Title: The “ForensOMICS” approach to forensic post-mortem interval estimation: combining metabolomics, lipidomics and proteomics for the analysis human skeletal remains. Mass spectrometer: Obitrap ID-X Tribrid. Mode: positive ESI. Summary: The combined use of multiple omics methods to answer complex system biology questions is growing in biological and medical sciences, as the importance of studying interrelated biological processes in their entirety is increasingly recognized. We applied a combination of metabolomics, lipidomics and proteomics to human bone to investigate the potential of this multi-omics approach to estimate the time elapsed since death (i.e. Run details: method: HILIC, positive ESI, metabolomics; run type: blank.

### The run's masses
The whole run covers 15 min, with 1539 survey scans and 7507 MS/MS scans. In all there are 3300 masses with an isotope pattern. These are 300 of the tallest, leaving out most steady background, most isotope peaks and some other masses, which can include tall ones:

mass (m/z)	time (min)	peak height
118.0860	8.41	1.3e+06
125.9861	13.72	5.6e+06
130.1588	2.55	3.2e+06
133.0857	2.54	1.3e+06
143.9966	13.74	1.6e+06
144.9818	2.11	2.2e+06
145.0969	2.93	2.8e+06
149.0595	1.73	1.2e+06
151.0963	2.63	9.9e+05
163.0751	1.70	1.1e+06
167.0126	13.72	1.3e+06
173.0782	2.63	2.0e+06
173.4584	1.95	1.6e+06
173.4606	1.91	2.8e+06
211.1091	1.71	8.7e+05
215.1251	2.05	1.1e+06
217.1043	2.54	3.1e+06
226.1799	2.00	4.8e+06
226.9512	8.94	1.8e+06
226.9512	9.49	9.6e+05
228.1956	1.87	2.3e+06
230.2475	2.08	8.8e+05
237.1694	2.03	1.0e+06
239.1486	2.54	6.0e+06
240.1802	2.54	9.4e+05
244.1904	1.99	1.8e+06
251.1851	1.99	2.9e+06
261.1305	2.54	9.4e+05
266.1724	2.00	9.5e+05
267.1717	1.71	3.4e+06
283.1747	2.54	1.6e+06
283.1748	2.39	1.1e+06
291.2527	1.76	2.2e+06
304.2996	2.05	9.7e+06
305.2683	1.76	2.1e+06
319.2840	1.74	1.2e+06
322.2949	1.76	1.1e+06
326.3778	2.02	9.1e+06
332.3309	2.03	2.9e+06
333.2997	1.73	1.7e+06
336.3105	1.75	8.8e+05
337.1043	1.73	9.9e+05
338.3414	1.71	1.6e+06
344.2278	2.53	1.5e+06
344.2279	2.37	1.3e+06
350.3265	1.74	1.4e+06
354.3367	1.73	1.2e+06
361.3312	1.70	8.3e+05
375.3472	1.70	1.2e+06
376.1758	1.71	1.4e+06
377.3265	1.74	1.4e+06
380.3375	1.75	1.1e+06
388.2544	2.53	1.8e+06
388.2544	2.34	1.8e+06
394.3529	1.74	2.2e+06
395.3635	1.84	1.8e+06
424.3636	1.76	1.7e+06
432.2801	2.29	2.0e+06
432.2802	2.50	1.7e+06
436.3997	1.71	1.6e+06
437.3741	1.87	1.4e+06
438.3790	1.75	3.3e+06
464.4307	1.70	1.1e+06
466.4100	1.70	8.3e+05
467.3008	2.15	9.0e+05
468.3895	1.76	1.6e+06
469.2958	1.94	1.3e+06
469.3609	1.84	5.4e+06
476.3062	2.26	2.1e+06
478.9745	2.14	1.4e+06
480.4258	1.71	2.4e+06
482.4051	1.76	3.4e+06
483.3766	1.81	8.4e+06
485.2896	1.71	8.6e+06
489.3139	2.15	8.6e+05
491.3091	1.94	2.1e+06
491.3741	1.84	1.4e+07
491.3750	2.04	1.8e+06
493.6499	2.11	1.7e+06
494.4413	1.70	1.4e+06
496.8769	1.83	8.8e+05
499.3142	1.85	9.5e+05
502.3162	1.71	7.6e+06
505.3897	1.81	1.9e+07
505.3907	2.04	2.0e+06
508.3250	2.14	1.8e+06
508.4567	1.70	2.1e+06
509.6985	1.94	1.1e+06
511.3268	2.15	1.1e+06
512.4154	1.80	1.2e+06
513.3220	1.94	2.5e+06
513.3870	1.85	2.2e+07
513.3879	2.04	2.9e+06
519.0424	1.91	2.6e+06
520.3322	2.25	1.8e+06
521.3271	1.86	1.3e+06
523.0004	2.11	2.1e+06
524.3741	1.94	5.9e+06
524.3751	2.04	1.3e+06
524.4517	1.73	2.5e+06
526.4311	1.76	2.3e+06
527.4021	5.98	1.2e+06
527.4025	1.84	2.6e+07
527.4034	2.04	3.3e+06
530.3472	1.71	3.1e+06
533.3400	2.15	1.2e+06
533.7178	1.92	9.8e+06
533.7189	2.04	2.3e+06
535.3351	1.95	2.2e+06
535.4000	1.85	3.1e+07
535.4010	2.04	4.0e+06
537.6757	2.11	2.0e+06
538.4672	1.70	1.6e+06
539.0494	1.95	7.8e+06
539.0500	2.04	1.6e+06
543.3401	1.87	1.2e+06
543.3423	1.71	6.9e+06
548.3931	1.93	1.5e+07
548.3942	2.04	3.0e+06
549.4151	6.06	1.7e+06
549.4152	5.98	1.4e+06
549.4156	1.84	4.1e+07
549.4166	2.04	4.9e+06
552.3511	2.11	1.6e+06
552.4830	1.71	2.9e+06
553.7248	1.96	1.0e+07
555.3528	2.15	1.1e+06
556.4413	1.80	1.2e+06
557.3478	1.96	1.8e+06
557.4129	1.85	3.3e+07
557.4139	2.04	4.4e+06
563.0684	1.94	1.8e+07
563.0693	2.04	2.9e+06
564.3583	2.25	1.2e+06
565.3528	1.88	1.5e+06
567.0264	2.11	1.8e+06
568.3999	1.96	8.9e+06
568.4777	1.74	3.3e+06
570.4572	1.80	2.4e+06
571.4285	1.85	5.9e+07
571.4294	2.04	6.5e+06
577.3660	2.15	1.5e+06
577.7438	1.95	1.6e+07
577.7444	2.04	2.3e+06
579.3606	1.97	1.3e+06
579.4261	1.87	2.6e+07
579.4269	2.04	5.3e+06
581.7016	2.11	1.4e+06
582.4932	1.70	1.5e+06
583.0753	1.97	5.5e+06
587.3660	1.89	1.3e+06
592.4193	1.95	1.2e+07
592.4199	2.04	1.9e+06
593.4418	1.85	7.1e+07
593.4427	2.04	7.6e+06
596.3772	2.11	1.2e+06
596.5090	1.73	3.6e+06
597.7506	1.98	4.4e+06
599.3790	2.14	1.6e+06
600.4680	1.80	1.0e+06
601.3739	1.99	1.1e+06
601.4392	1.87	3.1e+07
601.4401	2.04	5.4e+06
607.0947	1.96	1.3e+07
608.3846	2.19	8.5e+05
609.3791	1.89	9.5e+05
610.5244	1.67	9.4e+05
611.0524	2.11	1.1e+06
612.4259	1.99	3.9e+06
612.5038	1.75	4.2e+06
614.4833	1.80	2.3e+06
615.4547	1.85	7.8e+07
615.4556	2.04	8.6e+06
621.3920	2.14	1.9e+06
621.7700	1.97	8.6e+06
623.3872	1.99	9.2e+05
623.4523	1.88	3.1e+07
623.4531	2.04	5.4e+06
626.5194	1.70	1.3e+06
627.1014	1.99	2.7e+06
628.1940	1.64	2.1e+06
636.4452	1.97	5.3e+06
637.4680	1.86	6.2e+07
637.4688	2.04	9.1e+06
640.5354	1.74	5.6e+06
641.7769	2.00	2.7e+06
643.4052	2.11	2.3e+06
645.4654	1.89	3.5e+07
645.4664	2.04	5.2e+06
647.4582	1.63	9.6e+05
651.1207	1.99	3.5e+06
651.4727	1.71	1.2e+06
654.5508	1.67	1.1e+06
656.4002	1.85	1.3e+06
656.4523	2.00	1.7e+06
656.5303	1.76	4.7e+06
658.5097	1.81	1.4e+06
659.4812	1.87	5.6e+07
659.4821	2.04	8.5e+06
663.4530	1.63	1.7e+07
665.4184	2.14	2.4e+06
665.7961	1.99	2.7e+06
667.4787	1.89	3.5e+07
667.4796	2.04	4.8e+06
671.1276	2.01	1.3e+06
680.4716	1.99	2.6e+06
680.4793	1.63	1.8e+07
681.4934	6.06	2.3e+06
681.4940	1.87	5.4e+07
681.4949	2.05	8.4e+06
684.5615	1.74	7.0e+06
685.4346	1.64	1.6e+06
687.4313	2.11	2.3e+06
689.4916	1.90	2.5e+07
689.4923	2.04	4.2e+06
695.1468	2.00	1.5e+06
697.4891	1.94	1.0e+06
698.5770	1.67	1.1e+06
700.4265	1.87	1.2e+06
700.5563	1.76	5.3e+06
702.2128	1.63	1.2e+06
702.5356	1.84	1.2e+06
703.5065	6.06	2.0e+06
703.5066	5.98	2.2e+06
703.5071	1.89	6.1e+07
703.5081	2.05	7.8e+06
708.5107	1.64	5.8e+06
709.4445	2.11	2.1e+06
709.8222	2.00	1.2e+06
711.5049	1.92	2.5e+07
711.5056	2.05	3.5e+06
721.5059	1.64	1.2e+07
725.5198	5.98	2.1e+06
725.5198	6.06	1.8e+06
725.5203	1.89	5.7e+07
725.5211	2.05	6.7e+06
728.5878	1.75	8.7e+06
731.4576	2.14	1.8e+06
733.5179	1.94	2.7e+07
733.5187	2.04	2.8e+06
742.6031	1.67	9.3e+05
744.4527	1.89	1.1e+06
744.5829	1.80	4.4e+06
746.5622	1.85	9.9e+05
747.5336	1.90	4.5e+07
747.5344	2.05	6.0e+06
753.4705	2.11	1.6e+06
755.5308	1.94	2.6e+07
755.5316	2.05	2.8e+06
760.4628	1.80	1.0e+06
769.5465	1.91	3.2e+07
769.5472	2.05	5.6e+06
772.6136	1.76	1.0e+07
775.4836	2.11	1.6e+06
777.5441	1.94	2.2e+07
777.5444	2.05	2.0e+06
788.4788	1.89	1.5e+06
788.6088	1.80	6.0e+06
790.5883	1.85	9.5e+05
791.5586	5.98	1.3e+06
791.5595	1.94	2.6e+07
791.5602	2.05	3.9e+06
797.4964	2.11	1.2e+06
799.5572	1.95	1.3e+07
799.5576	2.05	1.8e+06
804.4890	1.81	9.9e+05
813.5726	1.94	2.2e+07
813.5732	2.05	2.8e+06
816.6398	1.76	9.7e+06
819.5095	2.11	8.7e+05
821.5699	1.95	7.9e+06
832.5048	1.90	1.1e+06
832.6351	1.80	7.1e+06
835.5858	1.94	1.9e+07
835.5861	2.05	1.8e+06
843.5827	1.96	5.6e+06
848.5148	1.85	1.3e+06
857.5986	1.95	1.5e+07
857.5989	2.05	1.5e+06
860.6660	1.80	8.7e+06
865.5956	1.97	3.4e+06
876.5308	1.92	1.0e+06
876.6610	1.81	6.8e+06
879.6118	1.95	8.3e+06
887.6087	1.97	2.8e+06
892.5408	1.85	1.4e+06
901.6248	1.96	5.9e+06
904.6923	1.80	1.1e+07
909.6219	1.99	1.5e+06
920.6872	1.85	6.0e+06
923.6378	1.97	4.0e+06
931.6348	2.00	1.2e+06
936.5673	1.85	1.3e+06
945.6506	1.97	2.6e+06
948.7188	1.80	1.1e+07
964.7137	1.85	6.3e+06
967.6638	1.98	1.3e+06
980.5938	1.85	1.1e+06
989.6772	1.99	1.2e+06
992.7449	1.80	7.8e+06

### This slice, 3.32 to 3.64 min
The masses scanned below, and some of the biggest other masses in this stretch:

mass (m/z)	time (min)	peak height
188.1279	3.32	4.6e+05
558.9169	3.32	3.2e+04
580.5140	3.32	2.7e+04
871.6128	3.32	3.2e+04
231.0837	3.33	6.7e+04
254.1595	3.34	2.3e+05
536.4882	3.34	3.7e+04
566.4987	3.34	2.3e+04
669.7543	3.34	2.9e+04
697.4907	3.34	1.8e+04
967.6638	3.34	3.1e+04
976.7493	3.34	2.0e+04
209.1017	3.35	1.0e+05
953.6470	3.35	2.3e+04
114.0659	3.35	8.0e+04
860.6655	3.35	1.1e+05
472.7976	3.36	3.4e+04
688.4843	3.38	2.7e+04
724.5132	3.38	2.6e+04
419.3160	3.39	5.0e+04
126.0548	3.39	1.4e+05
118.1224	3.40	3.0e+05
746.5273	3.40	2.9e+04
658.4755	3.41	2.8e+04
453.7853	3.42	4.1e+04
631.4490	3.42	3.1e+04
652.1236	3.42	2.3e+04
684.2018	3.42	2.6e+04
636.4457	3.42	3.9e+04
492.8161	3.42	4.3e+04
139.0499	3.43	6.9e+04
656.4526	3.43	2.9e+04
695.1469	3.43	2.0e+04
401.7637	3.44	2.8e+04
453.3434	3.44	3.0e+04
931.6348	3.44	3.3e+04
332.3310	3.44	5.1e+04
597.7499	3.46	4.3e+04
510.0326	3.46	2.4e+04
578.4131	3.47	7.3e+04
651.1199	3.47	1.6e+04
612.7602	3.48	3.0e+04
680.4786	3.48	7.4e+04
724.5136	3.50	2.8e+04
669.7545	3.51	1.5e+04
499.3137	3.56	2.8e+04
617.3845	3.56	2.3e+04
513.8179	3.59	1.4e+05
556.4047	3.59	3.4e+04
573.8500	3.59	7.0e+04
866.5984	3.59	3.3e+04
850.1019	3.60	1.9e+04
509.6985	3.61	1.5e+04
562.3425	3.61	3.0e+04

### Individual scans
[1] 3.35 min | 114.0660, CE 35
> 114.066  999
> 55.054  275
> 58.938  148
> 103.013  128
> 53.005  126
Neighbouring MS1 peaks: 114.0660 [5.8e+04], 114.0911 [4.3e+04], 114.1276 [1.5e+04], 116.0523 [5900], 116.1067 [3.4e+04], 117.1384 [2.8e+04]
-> Ion formula probably C4H8N3O+.

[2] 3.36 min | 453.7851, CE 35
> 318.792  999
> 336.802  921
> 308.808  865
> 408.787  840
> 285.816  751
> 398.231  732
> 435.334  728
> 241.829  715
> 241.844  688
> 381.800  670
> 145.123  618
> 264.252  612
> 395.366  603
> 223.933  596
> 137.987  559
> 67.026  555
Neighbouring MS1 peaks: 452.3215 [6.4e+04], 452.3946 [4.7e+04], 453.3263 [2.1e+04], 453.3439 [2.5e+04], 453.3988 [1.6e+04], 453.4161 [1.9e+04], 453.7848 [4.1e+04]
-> Likely inorganic or metal-containing ion. Confidence 0.65. The spectrum may be mixed.

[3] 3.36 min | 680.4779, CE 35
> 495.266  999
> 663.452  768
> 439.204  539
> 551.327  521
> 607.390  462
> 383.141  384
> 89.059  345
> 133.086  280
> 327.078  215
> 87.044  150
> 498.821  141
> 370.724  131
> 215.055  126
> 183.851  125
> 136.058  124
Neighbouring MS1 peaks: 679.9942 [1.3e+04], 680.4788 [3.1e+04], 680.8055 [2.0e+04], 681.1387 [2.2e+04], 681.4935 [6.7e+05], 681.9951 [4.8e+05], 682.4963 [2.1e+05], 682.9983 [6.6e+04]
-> Likely Tris(2,4-di-tert-butylphenyl)phosphate, CC(C)(C)c1ccc(OP(=O)(Oc2ccc(C(C)(C)C)cc2C(C)(C)C)Oc2ccc(C(C)(C)C)cc2C(C)(C)C)c(C(C)(C)C)c1 or a close isomer (C42H63O4P, [M+NH4]+). Confidence 0.88. The spectrum may be mixed.
Peak assignments:
663.452: C42H64O4P+
607.390: C38H56O4P+
551.327: C34H48O4P+
495.266: C30H40O4P+
439.204: C26H32O4P+
383.141: C22H24O4P+
Ranked candidates for C42H63O4P [M+NH4]+:
Tris(2,4-di-tert-butylphenyl)phosphate, CC(C)(C)c1ccc(OP(=O)(Oc2ccc(C(C)(C)C)cc2C(C)(C)C)Oc2ccc(C(C)(C)C)cc2C(C)(C)C)c(C(C)(C)C)c1, p=0.40
none of these, p=0.60

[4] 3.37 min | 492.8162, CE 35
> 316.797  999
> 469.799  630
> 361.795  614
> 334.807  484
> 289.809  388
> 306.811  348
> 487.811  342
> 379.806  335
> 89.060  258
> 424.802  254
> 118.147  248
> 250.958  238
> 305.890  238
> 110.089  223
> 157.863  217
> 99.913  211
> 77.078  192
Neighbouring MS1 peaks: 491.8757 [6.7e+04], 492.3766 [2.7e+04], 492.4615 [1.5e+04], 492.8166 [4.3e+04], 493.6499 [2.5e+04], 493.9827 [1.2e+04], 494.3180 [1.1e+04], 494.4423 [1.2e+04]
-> Likely inorganic or metal-containing ion. Confidence 0.80.

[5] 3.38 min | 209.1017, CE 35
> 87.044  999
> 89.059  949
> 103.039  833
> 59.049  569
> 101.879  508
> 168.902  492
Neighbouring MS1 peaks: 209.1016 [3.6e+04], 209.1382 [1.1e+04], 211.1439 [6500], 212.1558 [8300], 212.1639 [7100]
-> Ion formula probably C8H17O6+. Confidence 0.63.
Peak assignments:
103.039: C4H7O3+
89.059: C4H9O2+
87.044: C4H7O2+
59.049: C3H7O+

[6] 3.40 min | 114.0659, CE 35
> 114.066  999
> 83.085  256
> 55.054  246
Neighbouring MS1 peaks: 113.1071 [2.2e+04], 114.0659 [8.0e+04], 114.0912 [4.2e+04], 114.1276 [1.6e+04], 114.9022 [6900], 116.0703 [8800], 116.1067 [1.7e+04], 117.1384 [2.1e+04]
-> Ion formula probably C4H8N3O+. A better scan would help confirm this.

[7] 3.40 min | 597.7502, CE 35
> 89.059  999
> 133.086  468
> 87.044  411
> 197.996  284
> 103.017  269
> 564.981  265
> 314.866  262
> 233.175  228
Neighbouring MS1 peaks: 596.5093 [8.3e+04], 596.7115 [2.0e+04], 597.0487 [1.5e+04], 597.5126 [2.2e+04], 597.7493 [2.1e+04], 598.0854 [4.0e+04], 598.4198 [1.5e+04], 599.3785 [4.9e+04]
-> No formula scored well. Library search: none. The spectrum may be mixed.

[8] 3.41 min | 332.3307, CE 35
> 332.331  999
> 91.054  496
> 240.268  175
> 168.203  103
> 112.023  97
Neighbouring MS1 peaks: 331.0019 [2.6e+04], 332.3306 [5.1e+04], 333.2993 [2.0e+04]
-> Tentatively Benzyl-dimethyl-tetradecylammonium, CCCCCCCCCCCCCC[N+](C)(C)Cc1ccccc1 or a related isomer (C23H42N, [M]+). Confidence 0.67. Likely class: Benzene and substituted derivatives.
Peak assignments:
332.331: C23H42N+ precursor
240.268: C16H34N+
91.054: C7H7+
Ranked candidates:
Benzyl-dimethyl-tetradecylammonium, CCCCCCCCCCCCCC[N+](C)(C)Cc1ccccc1 as [M]+, p=0.32
Piptamine(antibiotic), CCCCCCCCCCCCCCCN(C)Cc1ccccc1 as [M+H]+, p=0.04
none of these, p=0.64

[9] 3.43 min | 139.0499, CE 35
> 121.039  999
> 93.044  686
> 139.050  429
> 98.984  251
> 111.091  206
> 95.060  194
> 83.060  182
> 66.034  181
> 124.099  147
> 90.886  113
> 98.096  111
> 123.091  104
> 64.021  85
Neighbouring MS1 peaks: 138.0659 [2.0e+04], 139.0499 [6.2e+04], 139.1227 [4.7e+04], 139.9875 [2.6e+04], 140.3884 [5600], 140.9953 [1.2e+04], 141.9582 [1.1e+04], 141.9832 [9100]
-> [M+H]+ of C6H6N2O2, probably Urocanic acid, O=C(O)C=Cc1cnc[nH]1. Confidence 0.82.
Peak assignments:
139.050: C6H7N2O2+ precursor
121.039: C6H5N2O+
95.060: C5H7N2+
93.044: C5H5N2+
83.060: C4H7N2+
66.034: C4H4N+
Ranked candidates for C6H6N2O2 [M+H]+:
Urocanic acid, O=C(O)C=Cc1cnc[nH]1, p=0.82
none of these, p=0.18

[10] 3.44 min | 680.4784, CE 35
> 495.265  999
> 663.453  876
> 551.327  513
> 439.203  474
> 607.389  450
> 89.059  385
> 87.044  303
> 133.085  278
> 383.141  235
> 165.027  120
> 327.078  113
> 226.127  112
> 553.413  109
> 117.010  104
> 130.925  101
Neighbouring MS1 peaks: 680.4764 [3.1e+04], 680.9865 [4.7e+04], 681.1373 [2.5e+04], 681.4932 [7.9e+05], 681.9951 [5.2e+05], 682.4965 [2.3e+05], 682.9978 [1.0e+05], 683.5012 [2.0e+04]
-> Likely formula C42H63O4P ([M+NH4]+, ion C42H67NO4P+). Confidence 0.87. Likely class: Organic phosphoric acids and derivatives. The spectrum may be mixed.
Peak assignments:
663.453: C42H64O4P+
607.389: C38H56O4P+
551.327: C34H48O4P+
495.265: C30H40O4P+
439.203: C26H32O4P+
383.141: C22H24O4P+

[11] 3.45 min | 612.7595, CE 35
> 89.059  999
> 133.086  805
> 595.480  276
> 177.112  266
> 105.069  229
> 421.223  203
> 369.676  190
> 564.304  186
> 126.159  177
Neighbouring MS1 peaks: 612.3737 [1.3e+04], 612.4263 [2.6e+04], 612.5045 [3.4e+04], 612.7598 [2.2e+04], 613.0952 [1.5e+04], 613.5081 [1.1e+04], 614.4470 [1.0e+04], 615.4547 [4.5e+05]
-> No formula scored well. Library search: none. The spectrum may be mixed.

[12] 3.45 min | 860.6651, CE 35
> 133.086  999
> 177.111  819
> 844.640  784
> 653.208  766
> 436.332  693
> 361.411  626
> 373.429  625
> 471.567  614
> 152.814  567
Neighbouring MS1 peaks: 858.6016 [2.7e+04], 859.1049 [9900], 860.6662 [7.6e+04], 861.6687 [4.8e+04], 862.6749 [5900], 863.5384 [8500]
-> Ion formula probably C44H94NO14+. A better scan would help confirm this. Confidence 0.81.
Peak assignments:
844.640: C43H90NO14+
177.111: C8H17O4+
133.086: C6H13O3+

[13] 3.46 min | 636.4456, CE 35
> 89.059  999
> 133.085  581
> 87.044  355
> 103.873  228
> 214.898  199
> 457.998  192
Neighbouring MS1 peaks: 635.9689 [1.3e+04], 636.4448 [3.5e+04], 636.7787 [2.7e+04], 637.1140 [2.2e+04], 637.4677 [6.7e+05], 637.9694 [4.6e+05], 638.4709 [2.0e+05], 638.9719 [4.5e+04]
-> Tentative formulas, best first: C36H62NO8+ 0.11. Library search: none. The spectrum may be mixed.

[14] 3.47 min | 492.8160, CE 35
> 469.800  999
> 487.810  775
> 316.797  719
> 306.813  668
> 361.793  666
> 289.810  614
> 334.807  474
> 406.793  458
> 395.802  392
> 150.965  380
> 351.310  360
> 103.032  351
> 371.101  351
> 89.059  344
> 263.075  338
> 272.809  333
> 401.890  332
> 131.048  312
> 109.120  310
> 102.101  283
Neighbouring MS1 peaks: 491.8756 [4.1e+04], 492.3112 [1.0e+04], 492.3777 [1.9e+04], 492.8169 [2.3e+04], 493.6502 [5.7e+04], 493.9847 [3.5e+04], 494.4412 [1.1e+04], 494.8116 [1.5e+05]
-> Likely inorganic or metal-containing ion. Confidence 0.80. The spectrum may be mixed.

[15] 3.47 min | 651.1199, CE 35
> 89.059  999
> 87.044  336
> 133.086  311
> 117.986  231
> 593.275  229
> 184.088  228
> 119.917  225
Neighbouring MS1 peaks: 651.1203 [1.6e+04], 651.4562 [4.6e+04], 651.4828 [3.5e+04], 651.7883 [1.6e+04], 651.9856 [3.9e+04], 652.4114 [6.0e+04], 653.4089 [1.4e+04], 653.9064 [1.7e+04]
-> Tentative formulas, best first: C26H28NaO18+ 0.13. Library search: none. The spectrum may be mixed.

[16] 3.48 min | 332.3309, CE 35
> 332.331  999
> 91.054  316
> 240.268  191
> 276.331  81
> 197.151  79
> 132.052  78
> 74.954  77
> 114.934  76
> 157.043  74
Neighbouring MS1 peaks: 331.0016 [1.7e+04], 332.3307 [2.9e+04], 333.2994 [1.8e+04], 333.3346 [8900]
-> Tentatively Benzyl-dimethyl-tetradecylammonium, CCCCCCCCCCCCCC[N+](C)(C)Cc1ccccc1 or a related isomer (C23H42N, [M]+). Confidence 0.56. Likely class: Benzene and substituted derivatives.
Peak assignments:
332.331: C23H42N+ precursor
240.268: C16H34N+
91.054: C7H7+

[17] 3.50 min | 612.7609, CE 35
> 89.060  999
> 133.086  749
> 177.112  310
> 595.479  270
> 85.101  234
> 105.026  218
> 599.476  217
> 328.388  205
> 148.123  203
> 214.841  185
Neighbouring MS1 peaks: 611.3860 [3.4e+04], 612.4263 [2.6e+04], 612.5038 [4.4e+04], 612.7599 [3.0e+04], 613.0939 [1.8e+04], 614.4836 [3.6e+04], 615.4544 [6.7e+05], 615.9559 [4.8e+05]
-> No formula scored well. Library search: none. The spectrum may be mixed.

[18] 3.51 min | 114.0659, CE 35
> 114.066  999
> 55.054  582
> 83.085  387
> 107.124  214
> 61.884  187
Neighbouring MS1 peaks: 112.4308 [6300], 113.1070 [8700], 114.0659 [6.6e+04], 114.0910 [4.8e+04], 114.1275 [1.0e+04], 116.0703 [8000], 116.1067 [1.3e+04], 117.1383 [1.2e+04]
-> Ion formula probably C4H8N3O+.

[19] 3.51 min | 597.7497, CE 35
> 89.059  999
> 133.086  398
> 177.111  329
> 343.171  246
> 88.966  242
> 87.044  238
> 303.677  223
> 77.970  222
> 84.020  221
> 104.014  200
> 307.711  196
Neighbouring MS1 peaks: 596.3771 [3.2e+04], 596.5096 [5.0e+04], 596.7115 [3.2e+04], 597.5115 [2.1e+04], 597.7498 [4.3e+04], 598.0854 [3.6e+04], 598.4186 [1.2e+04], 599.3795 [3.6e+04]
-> No formula scored well. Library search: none. The spectrum may be mixed.

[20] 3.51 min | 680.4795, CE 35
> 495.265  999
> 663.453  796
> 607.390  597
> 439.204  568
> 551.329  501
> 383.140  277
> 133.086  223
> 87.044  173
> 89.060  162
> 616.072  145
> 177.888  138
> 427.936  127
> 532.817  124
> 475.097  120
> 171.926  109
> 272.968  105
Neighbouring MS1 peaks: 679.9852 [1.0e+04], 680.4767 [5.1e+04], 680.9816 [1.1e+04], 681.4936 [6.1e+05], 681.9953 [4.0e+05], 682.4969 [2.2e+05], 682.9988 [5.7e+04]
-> Likely Tris(2,4-di-tert-butylphenyl)phosphate, CC(C)(C)c1ccc(OP(=O)(Oc2ccc(C(C)(C)C)cc2C(C)(C)C)Oc2ccc(C(C)(C)C)cc2C(C)(C)C)c(C(C)(C)C)c1 or a close isomer (C42H63O4P, [M+NH4]+). Confidence 0.88. Likely class: Organic phosphoric acids and derivatives.
Peak assignments:
663.453: C42H64O4P+
607.390: C38H56O4P+
551.329: C34H48O4P+
495.265: C30H40O4P+
439.204: C26H32O4P+
383.140: C22H24O4P+
Ranked candidates for C42H63O4P [M+NH4]+:
Tris(2,4-di-tert-butylphenyl)phosphate, CC(C)(C)c1ccc(OP(=O)(Oc2ccc(C(C)(C)C)cc2C(C)(C)C)Oc2ccc(C(C)(C)C)cc2C(C)(C)C)c(C(C)(C)C)c1, p=0.40
none of these, p=0.60

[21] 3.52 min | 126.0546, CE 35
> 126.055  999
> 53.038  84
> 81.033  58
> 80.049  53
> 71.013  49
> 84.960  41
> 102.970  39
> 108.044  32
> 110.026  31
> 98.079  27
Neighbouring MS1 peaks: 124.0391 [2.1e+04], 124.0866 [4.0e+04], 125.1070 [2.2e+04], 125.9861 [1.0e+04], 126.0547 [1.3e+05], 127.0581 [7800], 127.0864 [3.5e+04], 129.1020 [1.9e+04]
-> Likely formula C6H7NO2 ([M+H]+, ion C6H8NO2+). Confidence 0.72.
Peak assignments:
126.055: C6H8NO2+ precursor
108.044: C6H6NO+
81.033: C5H5O+
80.049: C5H6N+
71.013: C3H3O2+
53.038: C4H5+
Ranked candidates for C6H7NO2 [M+H]+:
2-methyl-4H-1,4-oxazepin-5-one, CC1=CNC(=O)C=CO1, p=0.05
5-hydroxy-2-methyl-3H-pyridin-4-one, CC1=NC=C(O)C(=O)C1, p=0.04
5-hydroxy-6-methyl-3H-pyridin-4-one, CC1=C(O)C(=O)CC=N1, p=0.03
none of these, p=0.88

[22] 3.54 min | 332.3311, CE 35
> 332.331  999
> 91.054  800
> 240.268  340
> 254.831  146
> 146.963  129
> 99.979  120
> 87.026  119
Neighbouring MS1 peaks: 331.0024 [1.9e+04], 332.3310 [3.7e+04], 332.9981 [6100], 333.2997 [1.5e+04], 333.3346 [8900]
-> Tentatively Benzyl-dimethyl-tetradecylammonium, CCCCCCCCCCCCCC[N+](C)(C)Cc1ccccc1 or a related isomer (C23H42N, [M]+). Confidence 0.56. Likely class: Benzene and substituted derivatives.
Peak assignments:
332.331: C23H42N+ precursor
240.268: C16H34N+
91.054: C7H7+

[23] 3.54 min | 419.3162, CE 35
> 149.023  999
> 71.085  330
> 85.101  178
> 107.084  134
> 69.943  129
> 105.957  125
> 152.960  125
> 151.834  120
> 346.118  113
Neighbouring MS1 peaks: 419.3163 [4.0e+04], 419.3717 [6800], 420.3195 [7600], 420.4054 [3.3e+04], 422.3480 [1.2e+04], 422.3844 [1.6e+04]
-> Likely Diisononyl phthalate, CC(C)CCCCCCOC(=O)c1ccccc1C(=O)OCCCCCCC(C)C or a close isomer (C26H42O4, [M+H]+). Confidence 0.80. Likely class: Benzene and substituted derivatives.
Peak assignments:
149.023: C8H5O3+
107.084: C8H11+
85.101: C6H13+
71.085: C5H11+
Ranked candidates for C26H42O4 [M+H]+:
Diisononyl phthalate, CC(C)CCCCCCOC(=O)c1ccccc1C(=O)OCCCCCCC(C)C, p=0.20
Bis(3,5,5-trimethylhexyl) phthalate, CC(CCOC(=O)c1ccccc1C(=O)OCCC(C)CC(C)(C)C)CC(C)(C)C, p=0.09
bis(2,4-dimethylheptyl) benzene-1,2-dicarboxylate, CCCC(C)CC(C)COC(=O)c1ccccc1C(=O)OCC(C)CC(C)CCC, p=0.05
Dinonyl phthalate, CCCCCCCCCOC(=O)c1ccccc1C(=O)OCCCCCCCCC, p=0.04
none of these, p=0.62

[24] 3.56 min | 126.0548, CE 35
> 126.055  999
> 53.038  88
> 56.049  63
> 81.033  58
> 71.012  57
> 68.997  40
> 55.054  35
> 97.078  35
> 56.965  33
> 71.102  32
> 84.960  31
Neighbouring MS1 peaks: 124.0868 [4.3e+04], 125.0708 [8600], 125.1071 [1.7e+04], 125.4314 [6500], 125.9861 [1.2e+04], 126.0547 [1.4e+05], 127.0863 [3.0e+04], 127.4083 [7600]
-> Ion formula probably C6H8NO2+. Confidence 0.86.
Peak assignments:
126.055: C6H8NO2+ precursor
81.033: C5H5O+
71.012: C3H3O2+
68.997: C3HO2+
56.049: C3H6N+
55.054: C4H7+
53.038: C4H5+

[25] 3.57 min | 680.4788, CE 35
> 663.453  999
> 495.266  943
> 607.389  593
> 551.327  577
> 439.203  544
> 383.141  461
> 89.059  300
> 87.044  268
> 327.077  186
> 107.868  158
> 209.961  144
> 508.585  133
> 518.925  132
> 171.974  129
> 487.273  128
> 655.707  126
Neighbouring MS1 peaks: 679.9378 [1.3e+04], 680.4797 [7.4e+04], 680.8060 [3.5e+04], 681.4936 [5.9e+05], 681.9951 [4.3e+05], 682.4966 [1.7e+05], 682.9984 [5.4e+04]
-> Tentatively Tris(2,4-di-tert-butylphenyl)phosphate, CC(C)(C)c1ccc(OP(=O)(Oc2ccc(C(C)(C)C)cc2C(C)(C)C)Oc2ccc(C(C)(C)C)cc2C(C)(C)C)c(C(C)(C)C)c1 (C42H63O4P, [M+NH4]+). Confidence 0.69. Likely class: Organic phosphoric acids and derivatives.
Peak assignments:
663.453: C42H64O4P+
607.389: C38H56O4P+
551.327: C34H48O4P+
495.266: C30H40O4P+
439.203: C26H32O4P+
383.141: C22H24O4P+
Ranked candidates for C42H63O4P [M+NH4]+:
Tris(2,4-di-tert-butylphenyl)phosphate, CC(C)(C)c1ccc(OP(=O)(Oc2ccc(C(C)(C)C)cc2C(C)(C)C)Oc2ccc(C(C)(C)C)cc2C(C)(C)C)c(C(C)(C)C)c1, p=0.69
tris(3,5-ditert-butylphenyl) phosphate, CC(C)(C)c1cc(OP(=O)(Oc2cc(C(C)(C)C)cc(C(C)(C)C)c2)Oc2cc(C(C)(C)C)cc(C(C)(C)C)c2)cc(C(C)(C)C)c1, p=0.04
none of these, p=0.27

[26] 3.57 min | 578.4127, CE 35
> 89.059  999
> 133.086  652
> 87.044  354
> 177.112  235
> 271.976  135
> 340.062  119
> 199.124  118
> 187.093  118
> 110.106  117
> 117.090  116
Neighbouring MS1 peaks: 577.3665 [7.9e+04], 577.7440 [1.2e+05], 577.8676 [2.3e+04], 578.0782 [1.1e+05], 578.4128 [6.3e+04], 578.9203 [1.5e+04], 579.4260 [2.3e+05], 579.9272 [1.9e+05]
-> No formula scored well. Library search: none. The spectrum may be mixed.

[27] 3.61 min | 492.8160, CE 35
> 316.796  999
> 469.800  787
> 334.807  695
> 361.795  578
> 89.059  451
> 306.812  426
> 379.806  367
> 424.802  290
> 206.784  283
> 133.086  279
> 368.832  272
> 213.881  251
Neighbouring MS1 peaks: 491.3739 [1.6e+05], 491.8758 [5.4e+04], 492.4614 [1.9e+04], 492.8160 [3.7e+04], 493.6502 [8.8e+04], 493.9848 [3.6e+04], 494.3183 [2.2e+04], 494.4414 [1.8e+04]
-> Likely inorganic or metal-containing ion. Confidence 0.80.

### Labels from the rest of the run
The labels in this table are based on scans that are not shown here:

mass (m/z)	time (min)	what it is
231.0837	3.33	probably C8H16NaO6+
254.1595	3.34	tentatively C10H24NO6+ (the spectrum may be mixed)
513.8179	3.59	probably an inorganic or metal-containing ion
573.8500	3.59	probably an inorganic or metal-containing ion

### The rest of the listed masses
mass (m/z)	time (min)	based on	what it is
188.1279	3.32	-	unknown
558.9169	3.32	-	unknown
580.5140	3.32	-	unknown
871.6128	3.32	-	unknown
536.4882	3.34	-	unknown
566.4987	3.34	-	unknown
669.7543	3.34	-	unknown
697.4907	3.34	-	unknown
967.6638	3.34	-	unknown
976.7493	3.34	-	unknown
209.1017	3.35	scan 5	tentatively C8H17O6+
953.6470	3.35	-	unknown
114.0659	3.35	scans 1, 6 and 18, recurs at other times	tentatively C4H8N3O+ (perhaps background, or a peak's tail)
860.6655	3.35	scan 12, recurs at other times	tentatively C44H94NO14+ (perhaps background, or a peak's tail)
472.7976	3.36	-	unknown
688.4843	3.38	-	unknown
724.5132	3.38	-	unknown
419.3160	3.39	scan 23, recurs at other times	likely Diisononyl phthalate or an isomer, C26H42O4 [M+H]+, usually a lab contaminant (perhaps background, or a peak's tail)
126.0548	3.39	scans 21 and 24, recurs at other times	probably C6H7NO2 [M+H]+ (perhaps background, or a peak's tail)
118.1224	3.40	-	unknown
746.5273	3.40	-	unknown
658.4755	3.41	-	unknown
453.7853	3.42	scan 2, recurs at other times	probably an inorganic or metal-containing ion (perhaps background, or a peak's tail)
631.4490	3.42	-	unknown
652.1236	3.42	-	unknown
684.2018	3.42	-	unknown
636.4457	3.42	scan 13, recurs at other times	unknown (perhaps background, or a peak's tail)
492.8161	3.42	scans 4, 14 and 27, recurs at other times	probably an inorganic or metal-containing ion (perhaps background, or a peak's tail)
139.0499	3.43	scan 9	likely Urocanic acid, C6H6N2O2 [M+H]+
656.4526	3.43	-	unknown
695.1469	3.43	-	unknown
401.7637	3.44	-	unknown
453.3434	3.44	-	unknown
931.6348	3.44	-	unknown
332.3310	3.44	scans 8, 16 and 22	tentatively Benzyl-dimethyl-tetradecylammonium or an isomer, C23H42N [M]+, usually a lab contaminant
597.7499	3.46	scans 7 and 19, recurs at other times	unknown (perhaps background, or a peak's tail)
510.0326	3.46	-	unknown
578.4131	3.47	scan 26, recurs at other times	unknown (perhaps background, or a peak's tail)
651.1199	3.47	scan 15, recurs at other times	unknown (perhaps background, or a peak's tail)
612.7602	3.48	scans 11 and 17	unknown
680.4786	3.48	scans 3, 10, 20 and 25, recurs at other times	likely Tris(2,4-di-tert-butylphenyl)phosphate or an isomer, C42H63O4P [M+NH4]+ (the spectrum may be mixed), usually a lab contaminant (perhaps background, or a peak's tail)
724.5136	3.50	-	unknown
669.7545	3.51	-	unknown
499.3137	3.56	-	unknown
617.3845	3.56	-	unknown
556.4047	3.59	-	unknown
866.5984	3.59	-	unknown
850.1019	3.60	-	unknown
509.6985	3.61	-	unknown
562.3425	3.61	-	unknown